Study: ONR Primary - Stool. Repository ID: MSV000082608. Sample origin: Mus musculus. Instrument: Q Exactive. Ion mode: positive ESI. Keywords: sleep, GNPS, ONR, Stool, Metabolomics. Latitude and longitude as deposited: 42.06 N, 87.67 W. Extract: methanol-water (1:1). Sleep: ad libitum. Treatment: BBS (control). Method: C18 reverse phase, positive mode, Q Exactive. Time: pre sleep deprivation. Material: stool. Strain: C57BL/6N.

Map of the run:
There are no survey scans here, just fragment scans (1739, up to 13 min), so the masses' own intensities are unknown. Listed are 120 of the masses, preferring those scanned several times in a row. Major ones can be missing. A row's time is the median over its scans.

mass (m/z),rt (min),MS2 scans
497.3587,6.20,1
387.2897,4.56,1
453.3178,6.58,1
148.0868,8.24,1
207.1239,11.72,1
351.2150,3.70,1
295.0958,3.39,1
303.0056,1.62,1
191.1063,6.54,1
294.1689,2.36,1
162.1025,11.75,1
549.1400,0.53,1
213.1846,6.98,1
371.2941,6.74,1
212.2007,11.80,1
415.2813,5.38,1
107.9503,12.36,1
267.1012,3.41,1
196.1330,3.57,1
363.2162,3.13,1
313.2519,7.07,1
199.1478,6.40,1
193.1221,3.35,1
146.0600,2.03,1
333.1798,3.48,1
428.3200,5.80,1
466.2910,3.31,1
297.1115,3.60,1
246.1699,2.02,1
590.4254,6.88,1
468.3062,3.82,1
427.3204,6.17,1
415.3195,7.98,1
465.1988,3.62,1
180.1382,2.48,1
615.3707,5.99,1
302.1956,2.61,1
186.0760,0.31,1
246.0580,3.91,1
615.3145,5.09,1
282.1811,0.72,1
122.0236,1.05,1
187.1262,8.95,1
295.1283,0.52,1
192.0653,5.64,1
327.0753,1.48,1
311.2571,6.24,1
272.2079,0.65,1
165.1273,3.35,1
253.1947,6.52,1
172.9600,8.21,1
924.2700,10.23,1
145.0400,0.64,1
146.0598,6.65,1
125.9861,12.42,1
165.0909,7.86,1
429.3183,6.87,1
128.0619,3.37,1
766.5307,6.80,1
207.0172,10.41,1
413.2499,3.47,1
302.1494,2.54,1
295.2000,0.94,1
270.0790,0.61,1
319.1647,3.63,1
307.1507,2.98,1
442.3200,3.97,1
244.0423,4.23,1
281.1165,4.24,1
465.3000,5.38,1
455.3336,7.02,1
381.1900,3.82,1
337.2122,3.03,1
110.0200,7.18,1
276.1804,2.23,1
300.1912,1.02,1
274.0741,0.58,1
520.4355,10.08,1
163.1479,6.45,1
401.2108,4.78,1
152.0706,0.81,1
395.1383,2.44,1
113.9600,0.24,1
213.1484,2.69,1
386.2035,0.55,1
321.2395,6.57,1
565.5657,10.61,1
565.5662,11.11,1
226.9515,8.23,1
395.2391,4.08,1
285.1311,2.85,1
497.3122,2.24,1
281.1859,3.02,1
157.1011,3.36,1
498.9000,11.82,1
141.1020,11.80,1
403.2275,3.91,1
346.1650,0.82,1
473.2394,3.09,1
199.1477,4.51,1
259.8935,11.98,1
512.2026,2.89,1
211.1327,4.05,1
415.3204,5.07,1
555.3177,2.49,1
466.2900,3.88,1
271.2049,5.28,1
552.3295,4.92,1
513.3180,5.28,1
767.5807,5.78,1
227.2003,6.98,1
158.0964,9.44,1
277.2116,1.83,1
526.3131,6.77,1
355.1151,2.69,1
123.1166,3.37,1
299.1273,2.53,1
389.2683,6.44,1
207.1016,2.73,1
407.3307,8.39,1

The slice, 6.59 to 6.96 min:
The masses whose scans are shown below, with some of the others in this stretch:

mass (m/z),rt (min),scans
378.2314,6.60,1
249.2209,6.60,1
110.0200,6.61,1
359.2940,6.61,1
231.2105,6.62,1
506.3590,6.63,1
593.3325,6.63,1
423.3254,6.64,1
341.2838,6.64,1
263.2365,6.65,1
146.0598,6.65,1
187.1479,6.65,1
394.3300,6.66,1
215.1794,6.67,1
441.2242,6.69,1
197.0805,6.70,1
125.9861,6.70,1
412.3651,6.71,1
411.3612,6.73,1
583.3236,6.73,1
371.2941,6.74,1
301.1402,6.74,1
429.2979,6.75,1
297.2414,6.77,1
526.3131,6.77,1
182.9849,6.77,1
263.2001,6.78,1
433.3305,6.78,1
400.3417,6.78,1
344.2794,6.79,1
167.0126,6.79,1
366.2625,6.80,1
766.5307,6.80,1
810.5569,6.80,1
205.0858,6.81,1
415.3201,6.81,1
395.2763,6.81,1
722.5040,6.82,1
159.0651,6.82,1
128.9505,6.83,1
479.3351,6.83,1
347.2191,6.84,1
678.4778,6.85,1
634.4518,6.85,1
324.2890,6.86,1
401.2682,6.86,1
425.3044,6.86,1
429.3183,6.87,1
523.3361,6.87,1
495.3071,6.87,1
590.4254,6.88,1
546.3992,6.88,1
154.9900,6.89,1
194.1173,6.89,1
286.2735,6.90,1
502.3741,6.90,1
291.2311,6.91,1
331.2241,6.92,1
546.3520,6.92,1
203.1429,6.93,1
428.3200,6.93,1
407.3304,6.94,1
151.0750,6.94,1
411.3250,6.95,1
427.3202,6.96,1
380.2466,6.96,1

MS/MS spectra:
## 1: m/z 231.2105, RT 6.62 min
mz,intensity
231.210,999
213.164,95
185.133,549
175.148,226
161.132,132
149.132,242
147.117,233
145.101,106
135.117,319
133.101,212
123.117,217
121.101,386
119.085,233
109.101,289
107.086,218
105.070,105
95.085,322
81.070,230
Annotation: Composition C17H27+; not identified further. (p = 1.00).
Fragment ions: 81.070 C6H9+; 95.085 C7H11+; 105.070 C8H9+; 107.086 C8H11+; 109.101 C8H13+; 119.085 C9H11+; 121.101 C9H13+; 123.117 C9H15+; 133.101 C10H13+ (loss of C7H14); 135.117 C10H15+ (loss of C7H12); 145.101 C11H13+ (loss of C6H14); 147.117 C11H15+ (loss of C6H12); 149.132 C11H17+ (loss of C6H10); 161.132 C12H17+ (loss of C5H10); 175.148 C13H19+ (loss of C4H8); 231.210 C17H27+ precursor
Possible structures for C17H28O [M+H-H2O]+ (probability): 0.10 OC1(C2CCC3CCCCC3C2)C2CCCCC21; 0.05 8-(cyclohepten-1-yl)spiro[4.5]decan-8-ol, OC1(C2=CCCCCC2)CCC2(CCCC2)CC1; 0.04 di(cycloocten-1-yl)methanol, OC(C1=CCCCCCC1)C1=CCCCCCC1; 0.81 other

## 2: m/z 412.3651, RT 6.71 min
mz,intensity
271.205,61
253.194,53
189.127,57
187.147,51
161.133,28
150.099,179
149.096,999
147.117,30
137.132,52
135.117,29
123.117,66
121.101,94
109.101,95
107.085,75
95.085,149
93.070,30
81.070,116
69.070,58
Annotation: Best ion formula, uncertain: C29H47O+. The selected precursor is its M+1 isotope peak. (p = 0.87)

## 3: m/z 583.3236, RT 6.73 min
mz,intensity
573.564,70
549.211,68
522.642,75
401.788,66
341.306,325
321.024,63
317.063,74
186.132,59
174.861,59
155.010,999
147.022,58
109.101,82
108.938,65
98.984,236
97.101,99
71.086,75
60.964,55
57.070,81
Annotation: Likely the lipid LPI 18:0 (C27H53O12P, [M+H-H2O]+). (p = 0.78).
Fragment ions: 57.070 C4H9+; 71.086 C5H11+; 97.101 C7H13+; 98.984 H4O4P+; 109.101 C8H13+; 155.010 C3H8O5P+; 317.063 C9H18O10P+; 341.306 C21H41O3+

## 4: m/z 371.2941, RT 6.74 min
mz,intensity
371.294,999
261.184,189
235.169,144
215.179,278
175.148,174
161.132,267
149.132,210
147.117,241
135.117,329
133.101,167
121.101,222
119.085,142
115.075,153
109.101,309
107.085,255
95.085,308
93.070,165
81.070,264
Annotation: Likely Methyl Deoxycholate, COC(=O)CCC(C)C1CCC2C3CCC4CC(O)CCC4(C)C3CC(O)C12C or a close isomer (C25H42O4, [M+H-2H2O]+). (p = 0.84). Class: Steroids and steroid derivatives.
Fragment ions: 81.070 C6H9+; 93.070 C7H9+; 95.085 C7H11+; 107.085 C8H11+; 109.101 C8H13+; 115.075 C6H11O2+; 119.085 C9H11+; 121.101 C9H13+; 133.101 C10H13+; 135.117 C10H15+; 147.117 C11H15+; 149.132 C11H17+; 161.132 C12H17+; 175.148 C13H19+; 215.179 C16H23+; 235.169 C15H23O2+; 261.184 C17H25O2+; 371.294 C25H39O2+ precursor
Possible structures (probability): 0.30 Methyl Deoxycholate, COC(=O)CCC(C)C1CCC2C3CCC4CC(O)CCC4(C)C3CC(O)C12C as [M+H-2H2O]+; 0.06 COC(=O)CCC(C)C1CCC2C3C(O)CC4CC(O)CCC4(C)C3CCC12C as [M+H-2H2O]+; 0.05 COC(=O)CCC(C)C1CCC2C3CCC4C=CCCC4(C)C3CC(O)C12C as [M+H-H2O]+; 0.05 COC(=O)CCC(C)C1CCC2C3CCC4CC(O)CCC4(C)C3C(O)CC12C as [M+H-2H2O]+; 0.03 CC(CCC(=O)O)C1(C)CCC2C3C(O)CC4CC(O)CCC4(C)C3CCC21C as [M+H-2H2O]+; 0.51 other

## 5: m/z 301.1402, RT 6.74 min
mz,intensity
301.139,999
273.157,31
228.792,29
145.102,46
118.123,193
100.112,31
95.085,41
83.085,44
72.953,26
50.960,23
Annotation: By mass alone: 145.102 C11H13+, 118.123 C6H16NO+, 100.112 C6H14N+, 95.085 C7H11+, 83.085 C6H11+.

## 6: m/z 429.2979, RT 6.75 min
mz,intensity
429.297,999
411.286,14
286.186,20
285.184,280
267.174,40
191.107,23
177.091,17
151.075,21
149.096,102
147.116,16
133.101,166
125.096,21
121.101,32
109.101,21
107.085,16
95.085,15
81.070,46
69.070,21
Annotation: Tentative formulas, best first: C27H41O4+ 0.85. Under C27H41O4+: peaks explained: 285.184 C19H25O2+, 267.174 C19H23O+, 191.107 C12H15O2+, 177.091 C11H13O2+, 151.075 C9H11O2+, 149.096 C10H13O+, 147.116 C11H15+, 133.101 C10H13+, 125.096 C8H13O+, 121.101 C9H13+, 109.101 C8H13+, 107.085 C8H11+, 95.085 C7H11+, 81.070 C6H9+, 69.070 C5H9+.

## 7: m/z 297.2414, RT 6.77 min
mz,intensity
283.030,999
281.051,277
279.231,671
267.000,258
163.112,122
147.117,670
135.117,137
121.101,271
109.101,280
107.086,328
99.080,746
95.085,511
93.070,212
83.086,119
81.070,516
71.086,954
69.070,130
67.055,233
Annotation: Composition C18H33O3+; not identified further. (p = 1.00). Class: Fatty Acyls.
Fragment ions: 67.055 C5H7+; 69.070 C5H9+; 71.086 C5H11+; 81.070 C6H9+; 83.086 C6H11+; 93.070 C7H9+; 95.085 C7H11+; 99.080 C6H11O+; 107.086 C8H11+; 109.101 C8H13+; 121.101 C9H13+; 135.117 C10H15+; 147.117 C11H15+; 163.112 C11H15O+; 279.231 C18H31O2+ (loss of H2O)

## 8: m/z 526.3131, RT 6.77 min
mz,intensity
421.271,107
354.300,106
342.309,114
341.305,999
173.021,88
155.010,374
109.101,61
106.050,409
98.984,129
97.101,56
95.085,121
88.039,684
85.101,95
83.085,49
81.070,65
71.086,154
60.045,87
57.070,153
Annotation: Tentatively the lipid LPS 18:0 (C24H48NO9P, [M+H]+). (p = 0.70).
Fragment ions: 57.070 C4H9+; 60.045 C2H6NO+; 71.086 C5H11+; 81.070 C6H9+; 83.085 C6H11+; 85.101 C6H13+; 88.039 C3H6NO2+; 95.085 C7H11+; 97.101 C7H13+; 98.984 H4O4P+; 106.050 C3H8NO3+; 109.101 C8H13+; 155.010 C3H8O5P+; 173.021 C3H10O6P+; 341.305 C21H41O3+; 354.300 C21H40NO3+; 421.271 C21H42O6P+

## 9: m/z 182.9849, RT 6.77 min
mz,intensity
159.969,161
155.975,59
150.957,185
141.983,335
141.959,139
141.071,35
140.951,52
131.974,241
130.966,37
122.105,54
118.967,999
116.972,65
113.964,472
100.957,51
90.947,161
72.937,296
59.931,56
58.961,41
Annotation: Reads as inorganic or metal-containing ion. (p = 0.80)

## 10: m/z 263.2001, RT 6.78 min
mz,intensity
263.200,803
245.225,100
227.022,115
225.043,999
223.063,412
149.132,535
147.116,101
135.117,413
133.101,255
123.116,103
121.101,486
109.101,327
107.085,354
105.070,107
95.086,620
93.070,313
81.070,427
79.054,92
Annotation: Composition C17H27O2+; not identified further. (p = 0.98).
Fragment ions: 79.054 C6H7+; 81.070 C6H9+; 93.070 C7H9+; 95.086 C7H11+; 105.070 C8H9+; 107.085 C8H11+; 109.101 C8H13+; 121.101 C9H13+; 123.116 C9H15+; 133.101 C10H13+; 135.117 C10H15+; 147.116 C11H15+; 149.132 C11H17+; 263.200 C17H27O2+ precursor

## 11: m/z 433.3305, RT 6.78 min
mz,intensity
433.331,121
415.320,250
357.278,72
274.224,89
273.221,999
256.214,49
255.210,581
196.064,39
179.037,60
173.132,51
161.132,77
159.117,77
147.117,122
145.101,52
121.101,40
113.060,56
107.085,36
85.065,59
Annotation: [M+H]+ of C27H44O4; a weak lead is Barbourgenin, CC1C2C(CC3C4CCC5CC(O)CCC5(C)C4CCC32C)OC12CCC(CO)CO2 or something close to it. (p = 0.50).
Fragment ions: 85.065 C5H9O+; 113.060 C6H9O2+; 145.101 C11H13+; 147.117 C11H15+; 159.117 C12H15+; 161.132 C12H17+; 173.132 C13H17+; 255.210 C19H27+; 273.221 C19H29O+; 357.278 C24H37O2+ (loss of C3H8O2); 415.320 C27H43O3+ (loss of H2O); 433.331 C27H45O4+ precursor

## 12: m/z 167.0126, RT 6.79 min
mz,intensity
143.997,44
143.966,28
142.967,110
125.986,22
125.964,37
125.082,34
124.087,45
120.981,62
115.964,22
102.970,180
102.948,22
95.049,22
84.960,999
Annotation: Reads as inorganic or metal-containing ion. (p = 0.80)

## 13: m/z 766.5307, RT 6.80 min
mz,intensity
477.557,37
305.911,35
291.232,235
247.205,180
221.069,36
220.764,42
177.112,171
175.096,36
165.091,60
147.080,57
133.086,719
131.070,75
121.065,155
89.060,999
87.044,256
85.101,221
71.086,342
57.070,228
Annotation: [M+NH4]+ of C39H72O13; a weak lead is CCCCCCCCCc1ccc(OCCOCCOCCOCCOCCOCCOCCOCCOCCOCCOCCOCCO)cc1 or something close to it. (p = 0.53). Class: Phenol ethers.
Fragment ions: 57.070 C4H9+; 71.086 C5H11+; 85.101 C6H13+; 87.044 C4H7O2+; 89.060 C4H9O2+; 121.065 C8H9O+; 131.070 C6H11O3+; 133.086 C6H13O3+; 147.080 C10H11O+; 165.091 C10H13O2+; 177.112 C8H17O4+; 247.205 C17H27O+; 291.232 C19H31O2+
Possible structures for C39H72O13 [M+NH4]+ (probability): 0.34 CCCCCCCCCc1ccc(OCCOCCOCCOCCOCCOCCOCCOCCOCCOCCOCCOCCO)cc1; 0.10 CCCCCCC(C)(C)c1ccc(OCCOCCOCCOCCOCCOCCOCCOCCOCCOCCOCCOCCO)cc1; 0.06 CCC(C)CCC(CC)c1ccc(OCCOCCOCCOCCOCCOCCOCCOCCOCCOCCOCCOCCO)cc1; 0.03 CCCCC(CCCC)c1ccc(OCCOCCOCCOCCOCCOCCOCCOCCOCCOCCOCCOCCO)cc1; 0.47 other

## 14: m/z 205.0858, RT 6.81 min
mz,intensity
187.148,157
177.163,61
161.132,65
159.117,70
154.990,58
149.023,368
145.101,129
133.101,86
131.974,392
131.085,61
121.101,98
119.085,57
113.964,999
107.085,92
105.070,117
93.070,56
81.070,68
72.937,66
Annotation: Composition C12H13O3+; not identified further. Much of the strong signal is not assigned to this ion.

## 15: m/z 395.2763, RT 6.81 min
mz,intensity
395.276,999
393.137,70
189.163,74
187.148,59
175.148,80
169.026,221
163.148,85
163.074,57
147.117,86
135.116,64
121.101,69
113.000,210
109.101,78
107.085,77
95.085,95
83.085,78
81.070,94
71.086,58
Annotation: Composition C21H40NaO5+; not identified further. This ion alone may not settle the call. (p = 0.93).
Fragment ions: 71.086 C5H11+; 81.070 C6H9+; 83.085 C6H11+; 95.085 C7H11+; 107.085 C8H11+; 109.101 C8H13+; 121.101 C9H13+; 135.116 C10H15+; 147.117 C11H15+; 163.074 C10H11O2+; 163.148 C12H19+; 175.148 C13H19+; 187.148 C14H19+; 189.163 C14H21+; 395.276 C21H40NaO5+ precursor

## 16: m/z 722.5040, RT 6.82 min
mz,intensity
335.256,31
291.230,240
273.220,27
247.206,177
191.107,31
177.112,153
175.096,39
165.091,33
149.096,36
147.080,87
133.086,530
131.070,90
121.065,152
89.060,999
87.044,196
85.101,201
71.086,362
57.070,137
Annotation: [M+NH4]+ of C37H68O12; a weak lead is CCCCCCCCCc1ccc(OCCOCCOCCOCCOCCOCCOCCOCCOCCOCCOCCO)cc1 or something close to it. (p = 0.53). Class: Phenol ethers.
Fragment ions: 57.070 C4H9+; 71.086 C5H11+; 85.101 C6H13+; 87.044 C4H7O2+; 89.060 C4H9O2+; 121.065 C8H9O+; 131.070 C6H11O3+; 133.086 C6H13O3+; 147.080 C10H11O+; 177.112 C8H17O4+; 247.206 C17H27O+; 291.230 C19H31O2+
Possible structures for C37H68O12 [M+NH4]+ (probability): 0.37 CCCCCCCCCc1ccc(OCCOCCOCCOCCOCCOCCOCCOCCOCCOCCOCCO)cc1; 0.11 CCCCCCC(C)(C)c1ccc(OCCOCCOCCOCCOCCOCCOCCOCCOCCOCCOCCO)cc1; 0.06 CCC(C)CCC(CC)c1ccc(OCCOCCOCCOCCOCCOCCOCCOCCOCCOCCOCCO)cc1; 0.46 other

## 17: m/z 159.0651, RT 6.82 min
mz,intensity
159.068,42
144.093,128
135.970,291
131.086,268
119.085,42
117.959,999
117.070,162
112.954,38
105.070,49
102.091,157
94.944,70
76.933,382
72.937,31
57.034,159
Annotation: Reads as inorganic or metal-containing ion. A better scan would help confirm this. (p = 0.78)

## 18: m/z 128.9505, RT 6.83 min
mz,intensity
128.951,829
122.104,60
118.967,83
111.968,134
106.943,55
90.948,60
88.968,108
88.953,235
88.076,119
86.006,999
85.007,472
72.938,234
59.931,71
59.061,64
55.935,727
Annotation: Reads as inorganic or metal-containing ion. (p = 0.80)

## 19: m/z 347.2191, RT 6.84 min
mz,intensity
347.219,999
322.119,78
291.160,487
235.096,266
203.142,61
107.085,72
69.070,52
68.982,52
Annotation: Best ion formula, uncertain: C19H32NaO4+. A better scan would help confirm this.

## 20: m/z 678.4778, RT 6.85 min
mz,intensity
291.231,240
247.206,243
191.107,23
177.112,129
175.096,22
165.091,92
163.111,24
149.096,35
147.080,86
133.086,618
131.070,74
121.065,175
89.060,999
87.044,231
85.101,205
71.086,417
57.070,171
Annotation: Likely formula C35H64O11 ([M+NH4]+, ion C35H68NO11+). (p = 0.99). Class: Phenol ethers.
Fragment ions: 57.070 C4H9+; 71.086 C5H11+; 85.101 C6H13+; 87.044 C4H7O2+; 89.060 C4H9O2+; 121.065 C8H9O+; 131.070 C6H11O3+; 133.086 C6H13O3+; 147.080 C10H11O+; 165.091 C10H13O2+; 177.112 C8H17O4+; 247.206 C17H27O+; 291.231 C19H31O2+
Possible structures for C35H64O11 [M+NH4]+ (probability): 0.29 CCCCCCCCCc1ccc(OCCOCCOCCOCCOCCOCCOCCOCCOCCOCCO)cc1; 0.14 CCCCCCC(C)(C)c1ccc(OCCOCCOCCOCCOCCOCCOCCOCCOCCOCCO)cc1; 0.06 CC(C)C(C)CC(C)(C)c1ccc(OCCOCCOCCOCCOCCOCCOCCOCCOCCOCCO)cc1; 0.03 CC(C)CCCCCCc1ccc(OCCOCCOCCOCCOCCOCCOCCOCCOCCOCCO)cc1; 0.48 other

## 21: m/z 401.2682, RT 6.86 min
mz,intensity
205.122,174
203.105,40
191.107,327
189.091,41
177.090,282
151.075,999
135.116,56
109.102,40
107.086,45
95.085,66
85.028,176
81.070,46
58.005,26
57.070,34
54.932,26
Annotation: Tentatively 11'-carboxy-gamma-tocotrienol, CC(=CCCC1(C)CCc2cc(O)c(C)c(C)c2O1)CCC=C(C)CCC(=O)O (C25H36O4, [M+H]+). (p = 0.51). Class: Prenol lipids.
Fragment ions: 81.070 C6H9+; 85.028 C4H5O2+; 95.085 C7H11+; 107.086 C8H11+; 135.116 C10H15+; 151.075 C9H11O2+; 177.090 C11H13O2+; 189.091 C12H13O2+; 191.107 C12H15O2+; 205.122 C13H17O2+
Possible structures for C25H36O4 [M+H]+ (probability): 0.51 11'-carboxy-gamma-tocotrienol, CC(=CCCC1(C)CCc2cc(O)c(C)c(C)c2O1)CCC=C(C)CCC(=O)O; 0.08 CCCOC(=O)C(C)=CCCC(C)=CCCC1(C)CCc2cc(O)cc(C)c2O1; 0.41 other

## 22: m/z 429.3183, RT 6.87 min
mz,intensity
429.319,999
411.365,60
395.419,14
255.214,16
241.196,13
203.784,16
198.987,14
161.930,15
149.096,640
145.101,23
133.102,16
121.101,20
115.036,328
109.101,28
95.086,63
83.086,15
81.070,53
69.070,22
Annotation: Likely formula C22H46O6 ([M+Na]+, ion C22H46NaO6+). (p = 0.72).
Fragment ions: 81.070 C6H9+; 95.086 C7H11+; 109.101 C8H13+; 115.036 C3H8NaO3+; 149.096 C10H13O+; 429.319 C22H46NaO6+ precursor

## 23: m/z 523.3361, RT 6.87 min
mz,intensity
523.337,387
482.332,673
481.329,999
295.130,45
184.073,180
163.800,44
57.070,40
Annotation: Tentative formulas, best first: C28H47N2O7+ 0.09.

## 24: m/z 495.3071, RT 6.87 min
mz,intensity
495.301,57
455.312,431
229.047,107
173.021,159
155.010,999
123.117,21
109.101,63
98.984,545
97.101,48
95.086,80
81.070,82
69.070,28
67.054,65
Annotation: Tentatively the lipid LPG O-18:2 (C24H47O8P, [M+H]+). (p = 0.53).
Fragment ions: 67.054 C5H7+; 81.070 C6H9+; 95.086 C7H11+; 97.101 C7H13+; 98.984 H4O4P+; 109.101 C8H13+; 155.010 C3H8O5P+; 173.021 C3H10O6P+; 229.047 C6H14O7P+

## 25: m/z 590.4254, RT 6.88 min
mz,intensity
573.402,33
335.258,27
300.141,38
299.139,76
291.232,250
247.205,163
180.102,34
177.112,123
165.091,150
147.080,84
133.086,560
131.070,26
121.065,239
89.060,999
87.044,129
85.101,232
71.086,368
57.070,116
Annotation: [M+NH4]+ of C31H56O9; a weak lead is CCCCCCCCCc1ccc(OCCOCCOCCOCCOCCOCCOCCOCCO)cc1 or something close to it. (p = 0.53). Class: Phenol ethers.
Fragment ions: 57.070 C4H9+; 71.086 C5H11+; 85.101 C6H13+; 87.044 C4H7O2+; 121.065 C8H9O+; 147.080 C10H11O+; 165.091 C10H13O2+; 247.205 C17H27O+; 291.232 C19H31O2+
Possible structures for C31H56O9 [M+NH4]+ (probability): 0.42 CCCCCCCCCc1ccc(OCCOCCOCCOCCOCCOCCOCCOCCO)cc1; 0.07 CCCCCCC(C)(C)c1ccc(OCCOCCOCCOCCOCCOCCOCCOCCO)cc1; 0.03 CCC(C)CCC(CC)c1ccc(OCCOCCOCCOCCOCCOCCOCCOCCO)cc1; 0.48 other

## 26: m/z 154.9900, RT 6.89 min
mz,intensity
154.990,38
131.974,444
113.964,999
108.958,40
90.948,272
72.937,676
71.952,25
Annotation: Reads as inorganic or metal-containing ion. (p = 0.80)

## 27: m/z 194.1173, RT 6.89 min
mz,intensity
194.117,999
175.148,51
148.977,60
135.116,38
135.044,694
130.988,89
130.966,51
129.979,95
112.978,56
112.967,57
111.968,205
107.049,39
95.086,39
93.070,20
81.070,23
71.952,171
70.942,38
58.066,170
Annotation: Tentatively (4-carboxyphenyl)methyl-trimethylazanium, C[N+](C)(C)Cc1ccc(C(=O)O)cc1 (C11H16NO2, [M]+). (p = 0.51).
Fragment ions: 58.066 C3H8N+; 95.086 C7H11+ (loss of C4H5NO2); 107.049 C7H7O+ (loss of C4H9NO); 135.044 C8H7O2+ (loss of C3H9N); 135.116 C10H15+ (loss of CHNO2); 194.117 C11H16NO2+ precursor
Possible structures for C11H16NO2 [M]+ (probability): 0.51 (4-carboxyphenyl)methyl-trimethylazanium, C[N+](C)(C)Cc1ccc(C(=O)O)cc1; 0.49 other

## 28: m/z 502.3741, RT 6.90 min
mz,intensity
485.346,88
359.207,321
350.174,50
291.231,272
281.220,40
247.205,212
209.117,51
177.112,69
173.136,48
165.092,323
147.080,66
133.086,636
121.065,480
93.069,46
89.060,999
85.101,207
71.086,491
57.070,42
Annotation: Likely formula C27H48O7 ([M+NH4]+, ion C27H52NO7+). (p = 0.97).
Fragment ions: 57.070 C4H9+; 71.086 C5H11+; 85.101 C6H13+; 93.069 C7H9+; 121.065 C8H9O+; 147.080 C10H11O+; 165.092 C10H13O2+; 209.117 C12H17O3+; 247.205 C17H27O+; 359.207 C18H31O7+; 485.346 C27H49O7+ (loss of NH3)
Possible structures for C27H48O7 [M+NH4]+ (probability): 0.21 CCCCCCC(C)(C)c1ccc(OCCOCCOCCOCCOCCOCCO)cc1; 0.14 CCCCCCCCCc1ccc(OCCOCCOCCOCCOCCOCCO)cc1; 0.65 other

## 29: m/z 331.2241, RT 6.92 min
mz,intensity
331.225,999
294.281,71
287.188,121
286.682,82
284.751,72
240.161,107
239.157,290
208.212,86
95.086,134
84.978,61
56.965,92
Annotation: Best ion formula, uncertain: C19H32NaO3+. This ion alone may not settle the call.

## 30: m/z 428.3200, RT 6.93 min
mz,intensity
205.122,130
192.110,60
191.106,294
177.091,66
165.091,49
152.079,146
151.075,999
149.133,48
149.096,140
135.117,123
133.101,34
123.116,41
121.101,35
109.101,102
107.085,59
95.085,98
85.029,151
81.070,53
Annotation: By mass alone: 149.096 C10H13O+, 135.117 C10H15+, 109.101 C8H13+, 107.085 C8H11+, 95.085 C7H11+, 85.029 C4H5O2+, 81.070 C6H9+. Tentative formulas, best first: C24H46NO3S+ 0.13.

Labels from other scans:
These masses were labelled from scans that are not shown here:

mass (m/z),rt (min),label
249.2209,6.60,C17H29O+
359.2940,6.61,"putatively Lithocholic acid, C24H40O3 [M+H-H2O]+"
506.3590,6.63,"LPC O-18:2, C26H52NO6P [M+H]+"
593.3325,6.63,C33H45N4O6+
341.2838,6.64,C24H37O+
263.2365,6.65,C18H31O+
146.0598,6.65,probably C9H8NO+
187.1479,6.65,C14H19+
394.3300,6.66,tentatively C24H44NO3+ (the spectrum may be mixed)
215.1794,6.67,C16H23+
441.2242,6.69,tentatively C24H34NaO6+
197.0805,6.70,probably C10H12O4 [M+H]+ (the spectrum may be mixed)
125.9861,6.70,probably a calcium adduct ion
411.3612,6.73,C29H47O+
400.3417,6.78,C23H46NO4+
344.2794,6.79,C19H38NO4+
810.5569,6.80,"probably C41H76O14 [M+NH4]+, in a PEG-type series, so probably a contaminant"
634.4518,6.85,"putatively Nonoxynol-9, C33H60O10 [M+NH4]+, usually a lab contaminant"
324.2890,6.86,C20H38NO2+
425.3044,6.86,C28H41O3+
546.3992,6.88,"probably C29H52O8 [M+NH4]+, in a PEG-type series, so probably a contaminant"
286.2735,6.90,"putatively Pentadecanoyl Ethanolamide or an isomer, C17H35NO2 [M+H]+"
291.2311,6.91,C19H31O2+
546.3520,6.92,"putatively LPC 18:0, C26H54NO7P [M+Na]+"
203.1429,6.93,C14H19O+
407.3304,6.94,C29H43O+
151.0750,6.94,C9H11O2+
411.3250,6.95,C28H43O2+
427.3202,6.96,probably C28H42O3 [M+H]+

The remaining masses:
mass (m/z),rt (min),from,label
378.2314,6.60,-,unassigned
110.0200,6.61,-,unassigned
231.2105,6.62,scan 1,C17H27+
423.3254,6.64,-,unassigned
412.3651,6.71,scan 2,perhaps an isotope peak of C29H47O+
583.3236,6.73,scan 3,"likely LPI 18:0, C27H53O12P [M+H-H2O]+"
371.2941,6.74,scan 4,"likely Methyl Deoxycholate or an isomer, C25H42O4 [M+H-2H2O]+"
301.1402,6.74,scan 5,unassigned
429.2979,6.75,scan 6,unassigned
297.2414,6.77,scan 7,C18H33O3+
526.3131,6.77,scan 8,"tentatively LPS 18:0, C24H48NO9P [M+H]+"
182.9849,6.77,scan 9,probably an inorganic or metal-containing ion
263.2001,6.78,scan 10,C17H27O2+
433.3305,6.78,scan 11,"tentatively Barbourgenin or an isomer, C27H44O4 [M+H]+"
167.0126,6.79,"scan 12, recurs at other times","probably an inorganic or metal-containing ion (perhaps background, or a peak's tail)"
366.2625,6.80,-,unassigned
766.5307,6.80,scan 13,"tentatively CCCCCCCCCc1ccc(OCCOCCOCCOCCOCCOCCOCCOCCOCCOCCOCCOCCO)cc1 or an isomer, C39H72O13 [M+NH4]+, usually a lab contaminant"
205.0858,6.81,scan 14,probably C12H13O3+ (the spectrum may be mixed)
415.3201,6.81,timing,probably [M+H-H2O]+ of the molecule that gives 433.3305 (tentatively Barbourgenin or an isomer)
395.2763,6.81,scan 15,probably C21H40NaO5+
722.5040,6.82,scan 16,"tentatively CCCCCCCCCc1ccc(OCCOCCOCCOCCOCCOCCOCCOCCOCCOCCOCCO)cc1 or an isomer, C37H68O12 [M+NH4]+, usually a lab contaminant"
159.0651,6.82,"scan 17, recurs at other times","probably an inorganic or metal-containing ion (perhaps background, or a peak's tail)"
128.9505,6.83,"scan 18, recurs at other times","probably an inorganic or metal-containing ion (perhaps background, or a peak's tail)"
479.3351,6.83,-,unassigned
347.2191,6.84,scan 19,tentatively C19H32NaO4+
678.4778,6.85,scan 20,"probably C35H64O11 [M+NH4]+, in a PEG-type series, so probably a contaminant"
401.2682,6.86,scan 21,"tentatively 11'-carboxy-gamma-tocotrienol, C25H36O4 [M+H]+"
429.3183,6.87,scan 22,probably C22H46O6 [M+Na]+
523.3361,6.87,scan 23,unassigned
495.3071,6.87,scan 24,"tentatively LPG O-18:2, C24H47O8P [M+H]+"
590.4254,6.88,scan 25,"tentatively CCCCCCCCCc1ccc(OCCOCCOCCOCCOCCOCCOCCOCCO)cc1 or an isomer, C31H56O9 [M+NH4]+, usually a lab contaminant"
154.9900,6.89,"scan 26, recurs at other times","probably an inorganic or metal-containing ion (perhaps background, or a peak's tail)"
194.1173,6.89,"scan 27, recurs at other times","tentatively (4-carboxyphenyl)methyl-trimethylazanium, C11H16NO2 [M]+, usually a lab contaminant (perhaps background, or a peak's tail)"
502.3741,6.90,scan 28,"probably C27H48O7 [M+NH4]+, in a PEG-type series, so probably a contaminant"
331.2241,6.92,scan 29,tentatively C19H32NaO3+
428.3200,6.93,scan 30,unassigned
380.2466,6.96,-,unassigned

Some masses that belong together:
- At 6.78 min, 2 masses probably come from one molecule, tentatively Barbourgenin or an isomer (C27H44O4): 433.3305 [M+H]+ and 415.3201 [M+H-H2O]+.